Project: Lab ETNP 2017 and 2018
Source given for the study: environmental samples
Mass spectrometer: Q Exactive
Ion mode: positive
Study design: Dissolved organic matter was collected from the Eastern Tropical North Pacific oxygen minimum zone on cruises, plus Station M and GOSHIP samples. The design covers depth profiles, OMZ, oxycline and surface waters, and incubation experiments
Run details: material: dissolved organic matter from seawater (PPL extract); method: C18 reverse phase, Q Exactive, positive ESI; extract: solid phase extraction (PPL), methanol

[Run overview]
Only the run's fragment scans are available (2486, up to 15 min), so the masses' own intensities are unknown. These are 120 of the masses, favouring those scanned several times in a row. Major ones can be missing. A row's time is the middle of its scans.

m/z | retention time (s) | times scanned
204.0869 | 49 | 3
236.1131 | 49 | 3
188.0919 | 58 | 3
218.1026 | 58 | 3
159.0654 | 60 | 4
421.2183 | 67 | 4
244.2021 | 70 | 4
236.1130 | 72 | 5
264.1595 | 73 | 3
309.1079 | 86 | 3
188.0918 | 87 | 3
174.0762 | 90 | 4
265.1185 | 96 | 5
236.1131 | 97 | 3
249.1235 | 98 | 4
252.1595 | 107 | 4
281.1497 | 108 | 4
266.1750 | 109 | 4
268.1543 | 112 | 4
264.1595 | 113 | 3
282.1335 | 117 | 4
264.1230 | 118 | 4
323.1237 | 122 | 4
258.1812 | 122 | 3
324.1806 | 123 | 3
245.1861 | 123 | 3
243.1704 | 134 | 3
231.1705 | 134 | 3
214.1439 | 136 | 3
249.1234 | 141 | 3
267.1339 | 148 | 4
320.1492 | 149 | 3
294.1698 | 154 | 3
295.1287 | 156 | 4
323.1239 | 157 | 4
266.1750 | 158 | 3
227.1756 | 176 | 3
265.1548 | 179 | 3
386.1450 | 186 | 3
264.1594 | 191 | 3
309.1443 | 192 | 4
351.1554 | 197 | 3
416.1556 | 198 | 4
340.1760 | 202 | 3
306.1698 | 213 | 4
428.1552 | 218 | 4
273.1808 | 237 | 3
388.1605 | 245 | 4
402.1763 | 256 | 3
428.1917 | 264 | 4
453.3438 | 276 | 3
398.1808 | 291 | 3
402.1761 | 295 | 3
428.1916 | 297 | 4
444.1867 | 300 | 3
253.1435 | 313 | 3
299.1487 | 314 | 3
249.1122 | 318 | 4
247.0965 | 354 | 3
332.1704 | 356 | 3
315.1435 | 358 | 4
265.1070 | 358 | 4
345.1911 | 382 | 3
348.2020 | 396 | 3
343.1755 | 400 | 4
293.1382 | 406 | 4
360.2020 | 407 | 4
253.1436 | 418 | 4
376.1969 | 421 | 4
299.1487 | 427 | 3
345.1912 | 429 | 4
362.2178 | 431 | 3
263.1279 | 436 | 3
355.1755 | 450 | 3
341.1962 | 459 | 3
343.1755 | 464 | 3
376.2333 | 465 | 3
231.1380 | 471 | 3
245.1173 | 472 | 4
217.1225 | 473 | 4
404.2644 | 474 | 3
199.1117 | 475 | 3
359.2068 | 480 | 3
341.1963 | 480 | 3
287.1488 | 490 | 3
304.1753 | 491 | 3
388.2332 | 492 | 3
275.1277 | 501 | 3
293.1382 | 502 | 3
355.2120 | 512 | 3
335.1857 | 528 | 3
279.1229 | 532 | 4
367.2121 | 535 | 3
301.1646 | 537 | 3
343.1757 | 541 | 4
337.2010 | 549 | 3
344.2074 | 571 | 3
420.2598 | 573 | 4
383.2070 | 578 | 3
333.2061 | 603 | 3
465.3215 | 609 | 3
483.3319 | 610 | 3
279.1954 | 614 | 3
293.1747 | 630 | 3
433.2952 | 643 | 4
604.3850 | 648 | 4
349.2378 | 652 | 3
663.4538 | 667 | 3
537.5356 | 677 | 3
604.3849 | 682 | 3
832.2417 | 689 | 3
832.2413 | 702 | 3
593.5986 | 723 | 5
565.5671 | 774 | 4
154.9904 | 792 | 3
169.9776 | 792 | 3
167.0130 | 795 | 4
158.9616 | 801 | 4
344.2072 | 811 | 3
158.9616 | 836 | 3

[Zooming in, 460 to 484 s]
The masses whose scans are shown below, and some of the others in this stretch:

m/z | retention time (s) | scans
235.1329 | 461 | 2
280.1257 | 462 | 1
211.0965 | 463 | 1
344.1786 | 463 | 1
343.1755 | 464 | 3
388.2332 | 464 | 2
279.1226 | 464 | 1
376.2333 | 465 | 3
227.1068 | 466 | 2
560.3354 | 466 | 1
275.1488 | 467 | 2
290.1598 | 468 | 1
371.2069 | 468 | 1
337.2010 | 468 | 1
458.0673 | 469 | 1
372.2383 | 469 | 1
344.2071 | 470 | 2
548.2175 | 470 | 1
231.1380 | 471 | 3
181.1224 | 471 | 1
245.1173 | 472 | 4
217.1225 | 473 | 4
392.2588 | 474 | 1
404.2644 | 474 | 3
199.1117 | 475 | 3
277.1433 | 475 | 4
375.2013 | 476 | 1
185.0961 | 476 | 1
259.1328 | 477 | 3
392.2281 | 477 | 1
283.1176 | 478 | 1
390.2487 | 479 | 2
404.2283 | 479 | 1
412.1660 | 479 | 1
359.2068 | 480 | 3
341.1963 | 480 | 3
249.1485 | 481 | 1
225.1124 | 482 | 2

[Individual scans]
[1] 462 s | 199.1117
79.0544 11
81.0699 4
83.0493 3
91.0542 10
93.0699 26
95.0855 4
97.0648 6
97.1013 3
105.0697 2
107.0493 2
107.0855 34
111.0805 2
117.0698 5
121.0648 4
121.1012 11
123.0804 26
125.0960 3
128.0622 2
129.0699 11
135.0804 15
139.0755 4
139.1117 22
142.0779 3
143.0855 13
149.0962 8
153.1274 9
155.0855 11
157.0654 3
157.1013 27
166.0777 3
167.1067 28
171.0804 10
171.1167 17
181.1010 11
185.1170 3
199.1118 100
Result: The ion is C14H15O+.
Peaks: m/z 79.0544 C6H7+ | m/z 81.0699 C6H9+ | m/z 83.0493 C5H7O+ | m/z 91.0542 C7H7+ | m/z 93.0699 C7H9+ | m/z 95.0855 C7H11+ | m/z 97.0648 C6H9O+ | m/z 105.0697 C8H9+ | m/z 107.0493 C7H7O+ | m/z 107.0855 C8H11+ | m/z 111.0805 C7H11O+ | m/z 117.0698 C9H9+ | m/z 121.0648 C8H9O+ | m/z 123.0804 C8H11O+ | m/z 129.0699 C10H9+ | m/z 135.0804 C9H11O+ | m/z 143.0855 C11H11+ | m/z 149.0962 C10H13O+ | m/z 155.0855 C12H11+ | m/z 157.0654 C11H9O+ | m/z 157.1013 C12H13+ | m/z 171.0804 C12H11O+ | m/z 171.1167 C13H15+ | m/z 181.1010 C14H13+ | m/z 199.1118 precursor

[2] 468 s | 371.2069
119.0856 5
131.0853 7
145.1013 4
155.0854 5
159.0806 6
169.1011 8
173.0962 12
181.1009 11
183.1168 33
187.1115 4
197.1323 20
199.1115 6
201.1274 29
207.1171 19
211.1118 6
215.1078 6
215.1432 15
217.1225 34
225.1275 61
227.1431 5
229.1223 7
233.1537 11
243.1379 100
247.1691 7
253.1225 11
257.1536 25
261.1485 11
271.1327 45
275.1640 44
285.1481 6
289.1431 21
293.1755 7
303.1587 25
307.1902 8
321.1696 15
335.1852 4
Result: C19H31O7+; most likely C19H30O7 as [M+H]+. No structure assigned.
Peaks: m/z 119.0856 C9H11+ | m/z 131.0853 C10H11+ | m/z 155.0854 C12H11+ | m/z 159.0806 C11H11O+ | m/z 169.1011 C13H13+ | m/z 173.0962 C12H13O+ | m/z 181.1009 C14H13+ | m/z 183.1168 C14H15+ | m/z 187.1115 C13H15O+ | m/z 197.1323 C15H17+ | m/z 199.1115 C14H15O+ | m/z 201.1274 C14H17O+ | m/z 207.1171 C16H15+ | m/z 225.1275 C16H17O+ | m/z 227.1431 C16H19O+ | m/z 233.1537 C15H21O2+ | m/z 243.1379 C16H19O2+ | m/z 247.1691 C16H23O2+ | m/z 253.1225 C17H17O2+ | m/z 257.1536 C17H21O2+ | m/z 261.1485 C16H21O3+ | m/z 271.1327 C17H19O3+ | m/z 275.1640 C17H23O3+ | m/z 285.1481 C18H21O3+ | m/z 289.1431 C17H21O4+ | m/z 293.1755 C17H25O4+ | m/z 303.1587 C18H23O4+ | m/z 307.1902 C18H27O4+ | m/z 321.1696 C18H25O5+ | m/z 335.1852 C19H27O5+

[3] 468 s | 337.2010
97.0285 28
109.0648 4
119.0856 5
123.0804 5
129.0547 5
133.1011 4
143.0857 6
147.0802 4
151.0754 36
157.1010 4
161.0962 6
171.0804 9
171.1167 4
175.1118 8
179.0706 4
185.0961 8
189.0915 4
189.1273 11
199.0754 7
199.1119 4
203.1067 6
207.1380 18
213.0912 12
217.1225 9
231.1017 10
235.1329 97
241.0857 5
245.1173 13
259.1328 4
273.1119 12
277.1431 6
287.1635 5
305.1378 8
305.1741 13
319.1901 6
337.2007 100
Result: The ion is C19H29O5+.
Peaks: m/z 97.0285 C5H5O2+ | m/z 119.0856 C9H11+ | m/z 123.0804 C8H11O+ | m/z 129.0547 C6H9O3+ | m/z 133.1011 C10H13+ | m/z 143.0857 C11H11+ | m/z 151.0754 C9H11O2+ | m/z 157.1010 C12H13+ | m/z 161.0962 C11H13O+ | m/z 171.0804 C12H11O+ | m/z 171.1167 C13H15+ | m/z 175.1118 C12H15O+ | m/z 179.0706 C10H11O3+ | m/z 185.0961 C13H13O+ | m/z 189.0915 C12H13O2+ | m/z 189.1273 C13H17O+ | m/z 203.1067 C13H15O2+ | m/z 207.1380 C13H19O2+ | m/z 217.1225 C14H17O2+ | m/z 235.1329 C14H19O3+ | m/z 259.1328 C16H19O3+ | m/z 277.1431 C16H21O4+ | m/z 287.1635 C18H23O3+ | m/z 305.1741 C18H25O4+ | m/z 319.1901 C19H27O4+ | m/z 337.2007 precursor

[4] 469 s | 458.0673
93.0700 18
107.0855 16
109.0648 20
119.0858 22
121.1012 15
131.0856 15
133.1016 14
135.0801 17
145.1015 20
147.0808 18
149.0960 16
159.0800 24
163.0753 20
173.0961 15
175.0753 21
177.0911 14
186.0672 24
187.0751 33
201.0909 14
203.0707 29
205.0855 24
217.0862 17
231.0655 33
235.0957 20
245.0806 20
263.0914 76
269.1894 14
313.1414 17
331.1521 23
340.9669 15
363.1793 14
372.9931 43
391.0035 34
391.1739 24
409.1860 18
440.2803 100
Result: Low-mass fragments fit 149.0960 C10H13O+, 135.0801 C9H11O+, 133.1016 C10H13+, 131.0856 C10H11+, 121.1012 C9H13+, 119.0858 C9H11+, 109.0648 C7H9O+, 107.0855 C8H11+, 93.0700 C7H9+.

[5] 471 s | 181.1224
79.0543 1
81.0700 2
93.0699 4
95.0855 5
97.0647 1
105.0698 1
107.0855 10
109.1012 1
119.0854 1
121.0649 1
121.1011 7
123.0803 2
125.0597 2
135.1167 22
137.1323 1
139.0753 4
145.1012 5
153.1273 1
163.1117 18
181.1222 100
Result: [M+H]+, C11H16O2, CC1(C)CCCC2(C)OC(=O)C=C12, Dihydroactinidiolide [level 2]. Class: Organoheterocyclic compounds > Benzofurans.
Peaks: m/z 79.0543 C6H7+ | m/z 81.0700 C6H9+ | m/z 93.0699 C7H9+ | m/z 95.0855 C7H11+ | m/z 97.0647 C6H9O+ | m/z 105.0698 C8H9+ | m/z 107.0855 C8H11+ | m/z 109.1012 C8H13+ | m/z 119.0854 C9H11+ | m/z 121.0649 C8H9O+ | m/z 121.1011 C9H13+ | m/z 123.0803 C8H11O+ | m/z 125.0597 C7H9O2+ | m/z 135.1167 C10H15+ | m/z 137.1323 C10H17+ | m/z 139.0753 C8H11O2+ | m/z 153.1273 C10H17O+ | m/z 163.1117 C11H15O+ | m/z 181.1222 precursor

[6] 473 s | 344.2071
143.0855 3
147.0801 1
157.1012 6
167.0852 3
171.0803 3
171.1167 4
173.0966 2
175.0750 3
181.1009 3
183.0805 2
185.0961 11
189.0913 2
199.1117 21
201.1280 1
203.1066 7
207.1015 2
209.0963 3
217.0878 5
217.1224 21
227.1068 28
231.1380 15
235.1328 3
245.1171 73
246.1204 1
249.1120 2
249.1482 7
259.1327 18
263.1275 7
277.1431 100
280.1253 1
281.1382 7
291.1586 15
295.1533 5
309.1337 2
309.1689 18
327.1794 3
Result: C17H30NO6+; most likely C17H26O6 as [M+NH4]+. No structure assigned.
Peaks: m/z 157.1012 C12H13+ | m/z 185.0961 C13H13O+ | m/z 199.1117 C14H15O+ | m/z 217.1224 C14H17O2+ | m/z 227.1068 C15H15O2+ | m/z 231.1380 C15H19O2+ | m/z 245.1171 C15H17O3+ | m/z 249.1482 C15H21O3+ | m/z 259.1327 C16H19O3+ | m/z 263.1275 C15H19O4+ | m/z 277.1431 C16H21O4+ | m/z 281.1382 C15H21O5+ | m/z 291.1586 C17H23O4+ | m/z 295.1533 C16H23O5+ | m/z 309.1689 C17H25O5+

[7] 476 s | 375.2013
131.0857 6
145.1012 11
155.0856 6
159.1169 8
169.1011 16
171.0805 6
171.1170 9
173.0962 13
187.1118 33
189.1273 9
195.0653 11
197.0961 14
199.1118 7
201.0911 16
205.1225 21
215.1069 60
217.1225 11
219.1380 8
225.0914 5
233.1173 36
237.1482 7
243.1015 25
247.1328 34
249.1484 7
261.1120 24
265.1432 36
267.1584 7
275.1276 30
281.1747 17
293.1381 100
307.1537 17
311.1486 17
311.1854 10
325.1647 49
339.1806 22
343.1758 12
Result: C18H31O8+; most likely C18H30O8 as [M+H]+. No structure assigned.
Peaks: m/z 131.0857 C10H11+ | m/z 155.0856 C12H11+ | m/z 159.1169 C12H15+ | m/z 169.1011 C13H13+ | m/z 171.0805 C12H11O+ | m/z 171.1170 C13H15+ | m/z 173.0962 C12H13O+ | m/z 187.1118 C13H15O+ | m/z 189.1273 C13H17O+ | m/z 195.0653 C10H11O4+ | m/z 197.0961 C14H13O+ | m/z 199.1118 C14H15O+ | m/z 201.0911 C13H13O2+ | m/z 205.1225 C13H17O2+ | m/z 237.1482 C14H21O3+ | m/z 243.1015 C15H15O3+ | m/z 247.1328 C15H19O3+ | m/z 249.1484 C15H21O3+ | m/z 261.1120 C15H17O4+ | m/z 265.1432 C15H21O4+ | m/z 267.1584 C15H23O4+ | m/z 275.1276 C16H19O4+ | m/z 281.1747 C16H25O4+ | m/z 293.1381 C16H21O5+ | m/z 307.1537 C17H23O5+ | m/z 311.1486 C16H23O6+ | m/z 311.1854 C17H27O5+ | m/z 325.1647 C17H25O6+ | m/z 339.1806 C18H27O6+ | m/z 343.1758 C17H27O7+

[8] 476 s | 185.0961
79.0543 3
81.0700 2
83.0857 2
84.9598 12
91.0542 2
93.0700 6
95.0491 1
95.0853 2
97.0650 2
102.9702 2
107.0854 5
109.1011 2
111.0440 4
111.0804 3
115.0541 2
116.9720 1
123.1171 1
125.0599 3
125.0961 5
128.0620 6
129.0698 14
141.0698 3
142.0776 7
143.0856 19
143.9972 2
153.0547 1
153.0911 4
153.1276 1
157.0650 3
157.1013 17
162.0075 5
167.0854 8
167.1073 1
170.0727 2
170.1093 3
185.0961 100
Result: The ion is C13H13O+.
Peaks: m/z 79.0543 C6H7+ | m/z 81.0700 C6H9+ | m/z 91.0542 C7H7+ | m/z 93.0700 C7H9+ | m/z 95.0491 C6H7O+ | m/z 97.0650 C6H9O+ | m/z 115.0541 C9H7+ | m/z 128.0620 C10H8+• | m/z 129.0698 C10H9+ | m/z 141.0698 C11H9+ | m/z 142.0776 C11H10+• | m/z 143.0856 C11H11+ | m/z 157.0650 C11H9O+ | m/z 157.1013 C12H13+ | m/z 167.0854 C13H11+ | m/z 185.0961 precursor

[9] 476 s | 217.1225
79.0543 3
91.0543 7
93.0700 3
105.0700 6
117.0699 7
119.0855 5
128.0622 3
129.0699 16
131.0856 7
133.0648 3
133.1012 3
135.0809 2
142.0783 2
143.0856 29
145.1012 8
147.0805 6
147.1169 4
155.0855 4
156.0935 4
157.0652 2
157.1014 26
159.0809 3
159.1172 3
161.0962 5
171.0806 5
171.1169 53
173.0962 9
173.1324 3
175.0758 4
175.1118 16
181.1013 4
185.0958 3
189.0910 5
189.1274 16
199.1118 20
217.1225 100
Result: The ion is C14H17O2+.
Peaks: m/z 79.0543 C6H7+ | m/z 91.0543 C7H7+ | m/z 93.0700 C7H9+ | m/z 105.0700 C8H9+ | m/z 117.0699 C9H9+ | m/z 119.0855 C9H11+ | m/z 129.0699 C10H9+ | m/z 131.0856 C10H11+ | m/z 133.0648 C9H9O+ | m/z 133.1012 C10H13+ | m/z 135.0809 C9H11O+ | m/z 143.0856 C11H11+ | m/z 147.0805 C10H11O+ | m/z 147.1169 C11H15+ | m/z 155.0855 C12H11+ | m/z 157.0652 C11H9O+ | m/z 157.1014 C12H13+ | m/z 159.0809 C11H11O+ | m/z 159.1172 C12H15+ | m/z 161.0962 C11H13O+ | m/z 171.0806 C12H11O+ | m/z 171.1169 C13H15+ | m/z 173.0962 C12H13O+ | m/z 173.1324 C13H17+ | m/z 175.0758 C11H11O2+ | m/z 175.1118 C12H15O+ | m/z 181.1013 C14H13+ | m/z 185.0958 C13H13O+ | m/z 189.0910 C12H13O2+ | m/z 189.1274 C13H17O+ | m/z 199.1118 C14H15O+ | m/z 217.1225 precursor

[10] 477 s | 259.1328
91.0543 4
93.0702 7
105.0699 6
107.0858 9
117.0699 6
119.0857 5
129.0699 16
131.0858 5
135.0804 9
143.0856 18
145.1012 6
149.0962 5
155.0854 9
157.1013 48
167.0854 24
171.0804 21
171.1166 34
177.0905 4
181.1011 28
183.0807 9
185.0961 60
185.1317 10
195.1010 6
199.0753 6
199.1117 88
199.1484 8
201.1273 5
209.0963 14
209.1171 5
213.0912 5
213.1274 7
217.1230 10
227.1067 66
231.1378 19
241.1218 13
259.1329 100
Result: The ion is C16H19O3+.
Peaks: m/z 91.0543 C7H7+ | m/z 93.0702 C7H9+ | m/z 105.0699 C8H9+ | m/z 107.0858 C8H11+ | m/z 117.0699 C9H9+ | m/z 119.0857 C9H11+ | m/z 129.0699 C10H9+ | m/z 131.0858 C10H11+ | m/z 135.0804 C9H11O+ | m/z 143.0856 C11H11+ | m/z 149.0962 C10H13O+ | m/z 155.0854 C12H11+ | m/z 157.1013 C12H13+ | m/z 167.0854 C13H11+ | m/z 171.0804 C12H11O+ | m/z 171.1166 C13H15+ | m/z 177.0905 C11H13O2+ | m/z 181.1011 C14H13+ | m/z 183.0807 C13H11O+ | m/z 185.0961 C13H13O+ | m/z 185.1317 C14H17+ | m/z 195.1010 C11H15O3+ | m/z 199.0753 C13H11O2+ | m/z 199.1117 C14H15O+ | m/z 201.1273 C14H17O+ | m/z 209.0963 C15H13O+ | m/z 209.1171 C12H17O3+ | m/z 213.0912 C14H13O2+ | m/z 213.1274 C15H17O+ | m/z 217.1230 C14H17O2+ | m/z 227.1067 C15H15O2+ | m/z 231.1378 C15H19O2+ | m/z 241.1218 C16H17O2+ | m/z 259.1329 precursor

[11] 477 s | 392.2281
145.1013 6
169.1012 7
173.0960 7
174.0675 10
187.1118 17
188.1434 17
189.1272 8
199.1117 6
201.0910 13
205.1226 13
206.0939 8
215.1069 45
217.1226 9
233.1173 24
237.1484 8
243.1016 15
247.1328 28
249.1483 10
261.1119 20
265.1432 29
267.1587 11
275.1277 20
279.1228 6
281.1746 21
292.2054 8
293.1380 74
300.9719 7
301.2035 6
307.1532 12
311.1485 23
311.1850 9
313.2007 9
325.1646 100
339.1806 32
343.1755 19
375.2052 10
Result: Elutes with scan 7, and the two masses fit one molecule, C18H30O8, as [M+H]+ there and [M+NH4]+ here. The ion is then C18H34NO8+.
Peaks: m/z 169.1012 C13H13+ | m/z 173.0960 C12H13O+ | m/z 187.1118 C13H15O+ | m/z 188.1434 C13H18N+ | m/z 189.1272 C13H17O+ | m/z 199.1117 C14H15O+ | m/z 201.0910 C13H13O2+ | m/z 205.1226 C13H17O2+ | m/z 215.1069 C14H15O2+ | m/z 247.1328 C15H19O3+ | m/z 249.1483 C15H21O3+ | m/z 261.1119 C15H17O4+ | m/z 265.1432 C15H21O4+ | m/z 267.1587 C15H23O4+ | m/z 275.1277 C16H19O4+ | m/z 279.1228 C15H19O5+ | m/z 281.1746 C16H25O4+ | m/z 293.1380 C16H21O5+ | m/z 307.1532 C17H23O5+ | m/z 311.1485 C16H23O6+ | m/z 311.1850 C17H27O5+ | m/z 313.2007 C17H29O5+ | m/z 325.1646 C17H25O6+ | m/z 339.1806 C18H27O6+ | m/z 343.1755 C17H27O7+

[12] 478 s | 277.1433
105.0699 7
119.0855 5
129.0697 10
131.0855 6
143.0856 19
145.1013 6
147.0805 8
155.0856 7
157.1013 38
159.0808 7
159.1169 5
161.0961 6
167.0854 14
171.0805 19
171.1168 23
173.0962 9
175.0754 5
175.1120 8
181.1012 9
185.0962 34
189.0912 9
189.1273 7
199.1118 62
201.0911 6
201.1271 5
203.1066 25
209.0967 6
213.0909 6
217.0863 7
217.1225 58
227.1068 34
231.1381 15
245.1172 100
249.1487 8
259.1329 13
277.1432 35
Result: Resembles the [M+H]+ spectrum of Psilostachyin B (C=C1C(=O)OC2C1CCC(C)=C1CCC(=O)OC12C, m/z 263.1278); the precursor differs by +CH2. Ion C16H21O4+, neutral C16H20O4. The link is tentative.
Peaks: m/z 105.0699 C8H9+ | m/z 119.0855 C9H11+ | m/z 129.0697 C10H9+ | m/z 131.0855 C10H11+ | m/z 143.0856 C11H11+ | m/z 147.0805 C10H11O+ | m/z 155.0856 C12H11+ | m/z 157.1013 C12H13+ | m/z 159.0808 C11H11O+ | m/z 159.1169 C12H15+ | m/z 161.0961 C11H13O+ | m/z 171.1168 C13H15+ | m/z 175.0754 C11H11O2+ | m/z 175.1120 C12H15O+ | m/z 181.1012 C14H13+ | m/z 185.0962 C13H13O+ | m/z 189.0912 C12H13O2+ | m/z 189.1273 C13H17O+ | m/z 199.1118 C14H15O+ | m/z 201.0911 C13H13O2+ | m/z 201.1271 C14H17O+ | m/z 203.1066 C13H15O2+ | m/z 217.0863 C13H13O3+ | m/z 217.1225 C14H17O2+ | m/z 227.1068 C15H15O2+ | m/z 231.1381 C15H19O2+ | m/z 245.1172 C15H17O3+ | m/z 259.1329 C16H19O3+ | m/z 277.1432 precursor

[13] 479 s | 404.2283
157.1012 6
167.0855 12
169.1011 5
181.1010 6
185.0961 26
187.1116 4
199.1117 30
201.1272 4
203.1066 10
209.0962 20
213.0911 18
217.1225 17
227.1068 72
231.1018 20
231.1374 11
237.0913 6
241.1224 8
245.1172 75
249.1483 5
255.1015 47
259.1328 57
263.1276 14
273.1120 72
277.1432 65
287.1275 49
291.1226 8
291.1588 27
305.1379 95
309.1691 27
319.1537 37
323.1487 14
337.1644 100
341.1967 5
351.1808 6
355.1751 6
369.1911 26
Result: C19H34NO8+; most likely C19H30O8 as [M+NH4]+. No structure assigned.
Peaks: m/z 157.1012 C12H13+ | m/z 167.0855 C13H11+ | m/z 169.1011 C13H13+ | m/z 181.1010 C14H13+ | m/z 185.0961 C13H13O+ | m/z 187.1116 C13H15O+ | m/z 199.1117 C14H15O+ | m/z 201.1272 C14H17O+ | m/z 203.1066 C13H15O2+ | m/z 209.0962 C15H13O+ | m/z 213.0911 C14H13O2+ | m/z 217.1225 C14H17O2+ | m/z 241.1224 C16H17O2+ | m/z 259.1328 C16H19O3+ | m/z 273.1120 C16H17O4+ | m/z 277.1432 C16H21O4+ | m/z 287.1275 C17H19O4+ | m/z 291.1226 C16H19O5+ | m/z 291.1588 C17H23O4+ | m/z 305.1379 C17H21O5+ | m/z 309.1691 C17H25O5+ | m/z 319.1537 C18H23O5+ | m/z 323.1487 C17H23O6+ | m/z 337.1644 C18H25O6+ | m/z 341.1967 C18H29O6+ | m/z 351.1808 C19H27O6+ | m/z 355.1751 C18H27O7+ | m/z 369.1911 C19H29O7+

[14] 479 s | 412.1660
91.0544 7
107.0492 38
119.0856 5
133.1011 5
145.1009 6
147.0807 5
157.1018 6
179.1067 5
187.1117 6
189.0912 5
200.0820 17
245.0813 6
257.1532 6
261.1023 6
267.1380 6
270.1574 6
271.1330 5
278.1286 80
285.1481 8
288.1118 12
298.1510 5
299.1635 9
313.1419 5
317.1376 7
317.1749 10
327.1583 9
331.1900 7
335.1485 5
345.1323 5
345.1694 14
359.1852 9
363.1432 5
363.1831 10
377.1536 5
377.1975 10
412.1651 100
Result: [M+H]+ of C25H21N3O3: Coelenteramide, O=C(Cc1ccc(O)cc1)Nc1ncc(-c2ccc(O)cc2)nc1Cc1ccccc1.
Peaks: m/z 91.0544 C7H7+ benzyl/tropylium | m/z 107.0492 C7H7O+ hydroxybenzyl | m/z 119.0856 C9H11+ | m/z 133.1011 C10H13+ | m/z 147.0807 C10H11O+ | m/z 157.1018 C12H13+ | m/z 179.1067 C11H15O2+ | m/z 187.1117 C13H15O+ | m/z 189.0912 C12H13O2+ | m/z 200.0820 C11H10N3O+ | m/z 261.1023 C17H13N2O+ (*c1ncc(-c2ccc(O)cc2)nc1Cc1ccccc1) | m/z 278.1286 C17H16N3O+ (*Nc1ncc(-c2ccc(O)cc2)nc1Cc1ccccc1) | m/z 412.1651 precursor
Chance of each structure for C25H21N3O3 [M+H]+: Coelenteramide, O=C(Cc1ccc(O)cc1)Nc1ncc(-c2ccc(O)cc2)nc1Cc1ccccc1, p=0.93 | something else, p=0.07

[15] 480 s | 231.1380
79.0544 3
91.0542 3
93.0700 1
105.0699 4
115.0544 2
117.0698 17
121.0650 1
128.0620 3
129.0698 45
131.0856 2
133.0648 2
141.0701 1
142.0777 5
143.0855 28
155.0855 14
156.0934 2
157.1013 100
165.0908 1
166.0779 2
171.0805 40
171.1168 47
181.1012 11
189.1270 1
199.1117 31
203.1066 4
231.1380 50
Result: The ion is C15H19O2+.
Peaks: m/z 117.0698 C9H9+ | m/z 129.0698 C10H9+ | m/z 143.0855 C11H11+ | m/z 155.0855 C12H11+ | m/z 157.1013 C12H13+ | m/z 171.0805 C12H11O+ | m/z 171.1168 C13H15+ | m/z 181.1012 C14H13+ | m/z 199.1117 C14H15O+ | m/z 203.1066 C13H15O2+ | m/z 231.1380 precursor

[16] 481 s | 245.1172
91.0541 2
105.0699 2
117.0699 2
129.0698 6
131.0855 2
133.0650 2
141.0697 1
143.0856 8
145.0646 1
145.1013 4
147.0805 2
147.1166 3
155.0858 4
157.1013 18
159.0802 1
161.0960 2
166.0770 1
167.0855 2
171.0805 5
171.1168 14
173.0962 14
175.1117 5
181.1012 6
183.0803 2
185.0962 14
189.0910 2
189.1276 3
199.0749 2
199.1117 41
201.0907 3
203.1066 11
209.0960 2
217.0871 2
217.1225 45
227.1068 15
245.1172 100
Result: The ion is C15H17O3+. Class: Prenol lipids.
Peaks: m/z 105.0699 C8H9+ | m/z 117.0699 C9H9+ | m/z 129.0698 C10H9+ | m/z 143.0856 C11H11+ | m/z 147.1166 C11H15+ | m/z 155.0858 C12H11+ | m/z 157.1013 C12H13+ | m/z 161.0960 C11H13O+ | m/z 167.0855 C13H11+ | m/z 171.0805 C12H11O+ | m/z 171.1168 C13H15+ | m/z 173.0962 C12H13O+ | m/z 175.1117 C12H15O+ | m/z 181.1012 C14H13+ | m/z 183.0803 C13H11O+ | m/z 185.0962 C13H13O+ | m/z 189.0910 C12H13O2+ | m/z 189.1276 C13H17O+ | m/z 199.0749 C13H11O2+ | m/z 199.1117 C14H15O+ | m/z 201.0907 C13H13O2+ | m/z 203.1066 C13H15O2+ | m/z 209.0960 C15H13O+ | m/z 217.1225 C14H17O2+ | m/z 227.1068 C15H15O2+ | m/z 245.1172 precursor

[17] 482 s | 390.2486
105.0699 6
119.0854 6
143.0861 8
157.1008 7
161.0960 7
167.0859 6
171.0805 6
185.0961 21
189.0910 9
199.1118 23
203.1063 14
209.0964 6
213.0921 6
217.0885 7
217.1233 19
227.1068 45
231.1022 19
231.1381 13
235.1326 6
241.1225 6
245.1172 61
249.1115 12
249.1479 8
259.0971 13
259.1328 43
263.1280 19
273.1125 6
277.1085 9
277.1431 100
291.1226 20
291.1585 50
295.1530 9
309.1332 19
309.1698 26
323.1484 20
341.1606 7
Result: C19H36NO7+; most likely C19H32O7 as [M+NH4]+. No structure assigned.
Peaks: m/z 105.0699 C8H9+ | m/z 119.0854 C9H11+ | m/z 143.0861 C11H11+ | m/z 157.1008 C12H13+ | m/z 161.0960 C11H13O+ | m/z 167.0859 C13H11+ | m/z 171.0805 C12H11O+ | m/z 185.0961 C13H13O+ | m/z 189.0910 C12H13O2+ | m/z 199.1118 C14H15O+ | m/z 203.1063 C13H15O2+ | m/z 209.0964 C15H13O+ | m/z 259.1328 C16H19O3+ | m/z 277.1431 C16H21O4+ | m/z 291.1585 C17H23O4+ | m/z 295.1530 C16H23O5+ | m/z 309.1698 C17H25O5+

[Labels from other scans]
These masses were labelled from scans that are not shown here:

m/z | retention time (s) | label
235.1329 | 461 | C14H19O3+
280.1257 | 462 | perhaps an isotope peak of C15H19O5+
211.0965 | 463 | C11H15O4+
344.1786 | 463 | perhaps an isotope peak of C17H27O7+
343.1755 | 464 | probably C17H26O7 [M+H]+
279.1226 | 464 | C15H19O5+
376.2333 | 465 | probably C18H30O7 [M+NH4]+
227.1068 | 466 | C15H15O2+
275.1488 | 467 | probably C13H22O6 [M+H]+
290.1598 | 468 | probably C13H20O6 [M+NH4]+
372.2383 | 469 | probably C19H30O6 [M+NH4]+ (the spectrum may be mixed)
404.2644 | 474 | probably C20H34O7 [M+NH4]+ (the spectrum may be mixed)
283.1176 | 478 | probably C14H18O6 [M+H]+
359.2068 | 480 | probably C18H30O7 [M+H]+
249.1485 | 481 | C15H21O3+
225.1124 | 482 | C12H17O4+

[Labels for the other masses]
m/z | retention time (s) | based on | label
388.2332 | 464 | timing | probably [M+NH4]+ of the molecule that gives 371.2069 (C19H30O7)
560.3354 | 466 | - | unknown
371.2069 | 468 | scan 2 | probably C19H30O7 [M+H]+
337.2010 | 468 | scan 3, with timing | probably [M+H-H2O]+ of the molecule that gives 372.2383 (C19H30O6)
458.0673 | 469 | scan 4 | unknown
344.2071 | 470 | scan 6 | probably C17H26O6 [M+NH4]+
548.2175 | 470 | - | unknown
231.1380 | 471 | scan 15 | C15H19O2+
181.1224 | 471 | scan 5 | putatively Dihydroactinidiolide, C11H16O2 [M+H]+
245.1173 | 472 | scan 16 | C15H17O3+
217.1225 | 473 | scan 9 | C14H17O2+
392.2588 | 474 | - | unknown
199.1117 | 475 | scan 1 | C14H15O+
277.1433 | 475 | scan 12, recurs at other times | probably C16H20O4 [M+H]+ (perhaps background, or a peak's tail)
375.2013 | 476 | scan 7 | probably C18H30O8 [M+H]+
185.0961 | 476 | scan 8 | C13H13O+
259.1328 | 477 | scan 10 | C16H19O3+
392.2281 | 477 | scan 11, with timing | probably [M+NH4]+ of the molecule that gives 375.2013 (C18H30O8)
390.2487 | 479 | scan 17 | probably C19H32O7 [M+NH4]+
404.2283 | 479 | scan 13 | probably C19H30O8 [M+NH4]+
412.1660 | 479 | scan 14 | Coelenteramide, C25H21N3O3 [M+H]+
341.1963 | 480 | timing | probably [M+H-H2O]+ of the molecule that gives 359.2068 (C18H30O7)

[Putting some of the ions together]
- At 468 s, 2 masses probably come from one molecule, C19H30O7: 371.2069 [M+H]+ and 388.2332 [M+NH4]+.
- At 469 s, 2 masses probably come from one molecule, C19H30O6: 372.2383 [M+NH4]+ and 337.2010 [M+H-H2O]+.
- At 476 s, 2 masses probably come from one molecule, C18H30O8: 375.2013 [M+H]+ and 392.2281 [M+NH4]+.
- At 480 s, 2 masses probably come from one molecule, C18H30O7: 359.2068 [M+H]+ and 341.1963 [M+H-H2O]+.